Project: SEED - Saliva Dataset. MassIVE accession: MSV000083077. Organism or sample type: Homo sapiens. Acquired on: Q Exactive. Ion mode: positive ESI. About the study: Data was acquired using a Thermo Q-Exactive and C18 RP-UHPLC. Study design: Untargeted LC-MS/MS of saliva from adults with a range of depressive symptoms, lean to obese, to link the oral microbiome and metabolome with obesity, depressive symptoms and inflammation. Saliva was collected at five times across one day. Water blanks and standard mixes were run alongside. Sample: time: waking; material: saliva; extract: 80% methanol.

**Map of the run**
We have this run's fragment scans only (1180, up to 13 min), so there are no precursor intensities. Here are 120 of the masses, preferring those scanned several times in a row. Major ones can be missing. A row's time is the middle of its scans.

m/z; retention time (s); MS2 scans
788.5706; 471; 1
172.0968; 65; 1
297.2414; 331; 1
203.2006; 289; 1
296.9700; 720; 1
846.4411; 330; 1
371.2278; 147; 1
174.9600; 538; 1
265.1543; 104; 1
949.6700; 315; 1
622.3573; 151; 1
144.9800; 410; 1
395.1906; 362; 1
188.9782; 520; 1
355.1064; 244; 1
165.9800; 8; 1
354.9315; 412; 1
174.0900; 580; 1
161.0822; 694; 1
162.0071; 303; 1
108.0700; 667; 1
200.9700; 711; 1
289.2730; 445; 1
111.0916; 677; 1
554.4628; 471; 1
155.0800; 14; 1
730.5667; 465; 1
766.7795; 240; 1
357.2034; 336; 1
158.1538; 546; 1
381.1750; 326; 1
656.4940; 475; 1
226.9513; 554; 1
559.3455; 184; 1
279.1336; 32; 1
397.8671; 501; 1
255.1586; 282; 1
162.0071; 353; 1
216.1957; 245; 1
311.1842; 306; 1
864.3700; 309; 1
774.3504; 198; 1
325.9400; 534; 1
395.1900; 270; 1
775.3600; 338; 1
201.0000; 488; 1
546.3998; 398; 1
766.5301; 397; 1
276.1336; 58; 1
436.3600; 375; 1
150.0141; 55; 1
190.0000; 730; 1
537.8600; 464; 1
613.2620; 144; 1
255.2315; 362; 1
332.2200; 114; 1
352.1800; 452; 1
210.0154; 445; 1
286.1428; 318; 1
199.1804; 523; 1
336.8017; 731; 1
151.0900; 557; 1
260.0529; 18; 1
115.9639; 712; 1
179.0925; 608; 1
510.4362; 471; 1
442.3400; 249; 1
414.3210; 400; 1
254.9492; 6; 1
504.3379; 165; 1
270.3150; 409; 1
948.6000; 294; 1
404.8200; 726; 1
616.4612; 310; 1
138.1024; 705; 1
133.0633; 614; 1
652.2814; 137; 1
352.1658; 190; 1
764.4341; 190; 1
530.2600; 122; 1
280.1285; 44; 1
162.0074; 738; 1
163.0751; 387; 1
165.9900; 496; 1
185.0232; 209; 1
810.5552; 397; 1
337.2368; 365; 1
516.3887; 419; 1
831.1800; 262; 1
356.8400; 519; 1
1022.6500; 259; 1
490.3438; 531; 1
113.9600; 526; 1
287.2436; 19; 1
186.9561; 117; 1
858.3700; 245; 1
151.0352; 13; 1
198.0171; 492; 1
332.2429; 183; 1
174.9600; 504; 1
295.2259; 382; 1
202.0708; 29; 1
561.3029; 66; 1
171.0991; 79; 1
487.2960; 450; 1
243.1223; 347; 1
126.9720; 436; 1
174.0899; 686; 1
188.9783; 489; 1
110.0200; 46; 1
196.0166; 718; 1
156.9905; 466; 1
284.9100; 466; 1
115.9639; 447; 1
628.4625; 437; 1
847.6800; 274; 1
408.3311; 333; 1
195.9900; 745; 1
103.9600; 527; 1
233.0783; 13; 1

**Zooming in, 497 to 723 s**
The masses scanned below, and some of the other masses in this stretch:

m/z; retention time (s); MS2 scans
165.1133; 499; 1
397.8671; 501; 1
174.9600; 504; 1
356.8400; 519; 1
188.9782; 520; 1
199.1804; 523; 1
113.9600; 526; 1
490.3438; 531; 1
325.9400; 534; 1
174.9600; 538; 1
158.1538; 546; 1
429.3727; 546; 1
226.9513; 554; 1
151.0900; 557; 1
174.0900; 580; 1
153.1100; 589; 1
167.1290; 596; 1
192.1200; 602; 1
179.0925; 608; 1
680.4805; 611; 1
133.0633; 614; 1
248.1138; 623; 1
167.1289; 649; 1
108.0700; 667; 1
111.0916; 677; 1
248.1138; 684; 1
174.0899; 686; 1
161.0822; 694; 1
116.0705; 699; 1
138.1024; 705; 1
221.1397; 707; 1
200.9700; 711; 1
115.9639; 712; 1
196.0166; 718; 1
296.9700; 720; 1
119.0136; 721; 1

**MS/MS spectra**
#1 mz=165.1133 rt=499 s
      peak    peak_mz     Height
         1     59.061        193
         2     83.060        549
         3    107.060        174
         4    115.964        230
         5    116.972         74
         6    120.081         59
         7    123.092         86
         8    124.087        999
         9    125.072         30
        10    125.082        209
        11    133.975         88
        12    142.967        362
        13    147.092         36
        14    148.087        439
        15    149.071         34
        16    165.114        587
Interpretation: Ion formula C8H13N4+; adduct and structure open. (p = 1.00).
Annotated peaks:
  m/z 59.061 C2H7N2+
  m/z 83.060 C4H7N2+
  m/z 107.060 C6H7N2+
  m/z 123.092 C7H11N2+
  m/z 124.087 C6H10N3+
  m/z 125.082 C5H9N4+
  m/z 148.087 C8H10N3+
  m/z 165.114 precursor

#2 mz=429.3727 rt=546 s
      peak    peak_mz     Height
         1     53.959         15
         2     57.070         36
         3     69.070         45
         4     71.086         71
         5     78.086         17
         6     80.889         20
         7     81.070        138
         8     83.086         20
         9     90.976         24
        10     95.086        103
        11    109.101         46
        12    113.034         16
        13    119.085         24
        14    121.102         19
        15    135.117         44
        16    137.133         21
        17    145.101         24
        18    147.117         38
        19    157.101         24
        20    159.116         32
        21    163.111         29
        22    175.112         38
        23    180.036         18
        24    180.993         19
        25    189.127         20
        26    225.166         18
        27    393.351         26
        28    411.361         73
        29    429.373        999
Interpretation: C29H49O2+; most likely C29H48O2 as [M+H]+. No structure assigned. (p = 0.92).
Candidates for C29H48O2 [M+H]+, with the chance of each:
  CCC(CCC(C)C1CCC2C3C(=O)C=C4CC(O)CCC4(C)C3CCC12C)C(C)C 0.46
  Stigmastane-3,6-dione, CCC(CCC(C)C1CCC2C3CC(=O)C4CC(=O)CCC4(C)C3CCC12C)C(C)C 0.08
  CCC(CCC(C)C1CCC2C3C(C=O)=C4CC(O)CCC4(C)C3CCC12C)C(C)C 0.04
  CCC(CCC(C)C1CCC2C3C(=O)C(=O)C4CCCCC4(C)C3CCC12C)C(C)C 0.03
  other 0.39
Annotated peaks:
  m/z 57.070 C4H9+
  m/z 69.070 C5H9+
  m/z 71.086 C5H11+
  m/z 81.070 C6H9+
  m/z 83.086 C6H11+
  m/z 95.086 C7H11+
  m/z 109.101 C8H13+
  m/z 119.085 C9H11+
  m/z 121.102 C9H13+
  m/z 135.117 C10H15+
  m/z 137.133 C10H17+
  m/z 145.101 C11H13+
  m/z 147.117 C11H15+
  m/z 157.101 C12H13+
  m/z 159.116 C12H15+
  m/z 163.111 C11H15O+
  m/z 175.112 C12H15O+
  m/z 189.127 C13H17O+
  m/z 393.351 C29H45+
  m/z 411.361 C29H47O+
  m/z 429.373 precursor

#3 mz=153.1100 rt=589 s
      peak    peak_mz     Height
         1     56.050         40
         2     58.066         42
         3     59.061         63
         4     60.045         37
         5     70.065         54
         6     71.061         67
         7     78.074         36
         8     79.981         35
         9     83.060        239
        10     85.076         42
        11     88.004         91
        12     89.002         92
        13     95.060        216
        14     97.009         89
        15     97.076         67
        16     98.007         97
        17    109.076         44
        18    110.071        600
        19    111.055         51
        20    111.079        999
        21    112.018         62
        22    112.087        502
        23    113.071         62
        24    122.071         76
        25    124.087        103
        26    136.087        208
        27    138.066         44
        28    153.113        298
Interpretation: Small ions: 71.061 C3H7N2+, 70.065 C4H8N+, 59.061 C2H7N2+. No formula scored well. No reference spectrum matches.

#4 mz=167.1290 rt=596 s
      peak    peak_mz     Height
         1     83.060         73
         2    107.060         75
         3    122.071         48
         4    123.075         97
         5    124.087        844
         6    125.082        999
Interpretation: Ion formula C8H15N4+; adduct and structure open. (p = 1.00).
Annotated peaks:
  m/z 83.060 C4H7N2+
  m/z 107.060 C6H7N2+
  m/z 122.071 C6H8N3+
  m/z 124.087 C6H10N3+
  m/z 125.082 C5H9N4+

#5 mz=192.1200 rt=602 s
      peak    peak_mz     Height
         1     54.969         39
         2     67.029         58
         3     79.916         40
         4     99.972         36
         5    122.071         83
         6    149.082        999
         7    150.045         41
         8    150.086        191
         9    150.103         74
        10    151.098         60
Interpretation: No formula scored well. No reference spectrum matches.

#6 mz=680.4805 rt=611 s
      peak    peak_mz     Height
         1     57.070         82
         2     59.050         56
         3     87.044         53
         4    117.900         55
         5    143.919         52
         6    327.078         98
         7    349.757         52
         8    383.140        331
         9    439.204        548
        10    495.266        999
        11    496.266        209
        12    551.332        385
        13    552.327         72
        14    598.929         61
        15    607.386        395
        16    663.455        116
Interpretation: Likely Tris(2,4-di-tert-butylphenyl)phosphate, CC(C)(C)c1ccc(OP(=O)(Oc2ccc(C(C)(C)C)cc2C(C)(C)C)Oc2ccc(C(C)(C)C)cc2C(C)(C)C)c(C(C)(C)C)c1 (C42H63O4P, [M+NH4]+). (p = 0.84). Likely class: Organic phosphoric acids and derivatives.
Candidates for C42H63O4P [M+NH4]+, with the chance of each:
  Tris(2,4-di-tert-butylphenyl)phosphate, CC(C)(C)c1ccc(OP(=O)(Oc2ccc(C(C)(C)C)cc2C(C)(C)C)Oc2ccc(C(C)(C)C)cc2C(C)(C)C)c(C(C)(C)C)c1 0.84
  other 0.16
Annotated peaks:
  m/z 57.070 C4H9+
  m/z 59.050 C3H7O+
  m/z 327.078 C18H16O4P+
  m/z 383.140 C22H24O4P+
  m/z 439.204 C26H32O4P+
  m/z 495.266 C30H40O4P+
  m/z 663.455 C42H64O4P+

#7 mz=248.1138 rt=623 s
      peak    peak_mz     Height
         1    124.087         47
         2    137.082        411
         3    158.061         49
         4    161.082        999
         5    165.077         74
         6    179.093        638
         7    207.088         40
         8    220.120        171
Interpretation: Ion formula probably C11H14N5O2+. (p = 0.61).
Annotated peaks:
  m/z 124.087 C6H10N3+
  m/z 137.082 C6H9N4+
  m/z 161.082 C8H9N4+
  m/z 165.077 C7H9N4O+
  m/z 179.093 C8H11N4O+
  m/z 207.088 C9H11N4O2+
  m/z 220.120 C10H14N5O+

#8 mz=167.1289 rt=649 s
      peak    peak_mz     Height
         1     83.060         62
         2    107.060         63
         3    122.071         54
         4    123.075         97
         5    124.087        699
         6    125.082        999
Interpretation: Ion formula C8H15N4+; adduct and structure open. (p = 1.00).
Annotated peaks:
  m/z 83.060 C4H7N2+
  m/z 107.060 C6H7N2+
  m/z 122.071 C6H8N3+
  m/z 124.087 C6H10N3+
  m/z 125.082 C5H9N4+

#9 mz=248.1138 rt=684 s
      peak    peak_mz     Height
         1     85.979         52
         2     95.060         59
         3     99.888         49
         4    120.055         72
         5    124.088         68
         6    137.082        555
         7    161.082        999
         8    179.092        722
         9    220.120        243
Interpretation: Ion formula probably C11H14N5O2+. (p = 0.61).
Annotated peaks:
  m/z 95.060 C5H7N2+
  m/z 120.055 C6H6N3+
  m/z 124.088 C6H10N3+
  m/z 137.082 C6H9N4+
  m/z 161.082 C8H9N4+
  m/z 179.092 C8H11N4O+

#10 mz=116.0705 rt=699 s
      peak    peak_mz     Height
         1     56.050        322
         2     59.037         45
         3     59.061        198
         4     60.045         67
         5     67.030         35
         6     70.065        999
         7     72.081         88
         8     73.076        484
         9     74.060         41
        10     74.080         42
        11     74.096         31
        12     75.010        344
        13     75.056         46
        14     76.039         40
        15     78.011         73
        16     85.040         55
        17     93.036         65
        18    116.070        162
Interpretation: Likely Proline, O=C(O)C1CCCN1 (C5H9NO2, [M+H]+). (p = 0.89). Likely class: Carboxylic acids and derivatives.
Candidates for C5H9NO2 [M+H]+, with the chance of each:
  Proline, O=C(O)C1CCCN1 0.89
  other 0.11
Annotated peaks:
  m/z 56.050 C3H6N+
  m/z 60.045 C2H6NO+
  m/z 70.065 C4H8N+ pyrrolinium (proline/pyrrolidine immonium)
  m/z 72.081 C4H10N+
  m/z 74.060 C3H8NO+
  m/z 76.039 C2H6NO2+
  m/z 116.070 precursor

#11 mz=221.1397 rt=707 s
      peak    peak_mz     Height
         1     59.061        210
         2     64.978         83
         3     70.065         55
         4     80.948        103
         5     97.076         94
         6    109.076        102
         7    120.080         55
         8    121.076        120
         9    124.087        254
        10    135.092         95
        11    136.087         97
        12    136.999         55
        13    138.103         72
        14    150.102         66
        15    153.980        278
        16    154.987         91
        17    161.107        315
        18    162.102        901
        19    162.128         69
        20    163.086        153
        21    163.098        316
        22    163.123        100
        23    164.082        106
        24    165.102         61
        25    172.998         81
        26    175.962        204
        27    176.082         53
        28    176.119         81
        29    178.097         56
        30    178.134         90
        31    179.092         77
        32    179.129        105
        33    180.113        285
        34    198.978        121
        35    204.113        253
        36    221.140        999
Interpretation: Ion formula C11H17N4O+; adduct and structure open. Another ion of the same compound would help confirm this. (p = 0.95).
Annotated peaks:
  m/z 59.061 C2H7N2+
  m/z 70.065 C4H8N+
  m/z 97.076 C5H9N2+
  m/z 109.076 C6H9N2+
  m/z 121.076 C7H9N2+
  m/z 124.087 C6H10N3+
  m/z 135.092 C8H11N2+
  m/z 136.087 C7H10N3+
  m/z 138.103 C7H12N3+
  m/z 150.102 C8H12N3+
  m/z 161.107 C10H13N2+
  m/z 162.102 C9H12N3+
  m/z 163.086 C9H11N2O+
  m/z 163.098 C8H11N4+
  m/z 163.123 C10H15N2+
  m/z 164.082 C8H10N3O+
  m/z 176.082 C9H10N3O+
  m/z 176.119 C10H14N3+
  m/z 178.097 C9H12N3O+
  m/z 178.134 C10H16N3+
  m/z 179.092 C8H11N4O+
  m/z 179.129 C9H15N4+
  m/z 180.113 C9H14N3O+
  m/z 204.113 C11H14N3O+
  m/z 221.140 precursor

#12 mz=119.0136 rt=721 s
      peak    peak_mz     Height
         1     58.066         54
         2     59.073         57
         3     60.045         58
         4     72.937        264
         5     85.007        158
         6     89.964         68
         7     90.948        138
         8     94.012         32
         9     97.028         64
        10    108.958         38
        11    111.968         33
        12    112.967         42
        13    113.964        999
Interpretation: No formula scored well. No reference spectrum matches.

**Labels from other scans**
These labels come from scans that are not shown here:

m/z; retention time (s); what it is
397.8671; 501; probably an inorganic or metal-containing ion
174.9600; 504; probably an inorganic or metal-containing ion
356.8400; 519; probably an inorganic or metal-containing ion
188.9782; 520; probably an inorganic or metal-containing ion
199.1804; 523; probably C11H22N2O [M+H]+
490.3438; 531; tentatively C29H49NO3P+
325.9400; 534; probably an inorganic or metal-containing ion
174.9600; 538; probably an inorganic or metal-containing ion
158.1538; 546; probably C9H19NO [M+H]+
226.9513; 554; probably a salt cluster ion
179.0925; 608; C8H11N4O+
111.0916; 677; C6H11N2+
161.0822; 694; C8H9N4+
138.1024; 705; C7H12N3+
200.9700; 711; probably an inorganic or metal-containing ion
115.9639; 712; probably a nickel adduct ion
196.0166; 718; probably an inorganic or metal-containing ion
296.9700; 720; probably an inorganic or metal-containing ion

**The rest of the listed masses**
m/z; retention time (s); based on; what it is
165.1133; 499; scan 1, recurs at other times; C8H13N4+ (perhaps background, or a peak's tail)
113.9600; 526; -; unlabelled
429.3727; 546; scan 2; probably C29H48O2 [M+H]+
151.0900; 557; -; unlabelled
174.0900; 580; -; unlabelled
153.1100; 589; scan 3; unlabelled
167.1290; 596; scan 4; C8H15N4+
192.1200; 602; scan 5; unlabelled
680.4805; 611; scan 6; likely Tris(2,4-di-tert-butylphenyl)phosphate, C42H63O4P [M+NH4]+, usually a lab contaminant
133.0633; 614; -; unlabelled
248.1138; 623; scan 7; tentatively C11H14N5O2+
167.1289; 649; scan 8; C8H15N4+
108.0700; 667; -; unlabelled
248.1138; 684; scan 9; tentatively C11H14N5O2+
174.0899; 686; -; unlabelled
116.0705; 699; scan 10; likely Proline, C5H9NO2 [M+H]+
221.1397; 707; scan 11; probably C11H17N4O+
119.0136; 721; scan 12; unlabelled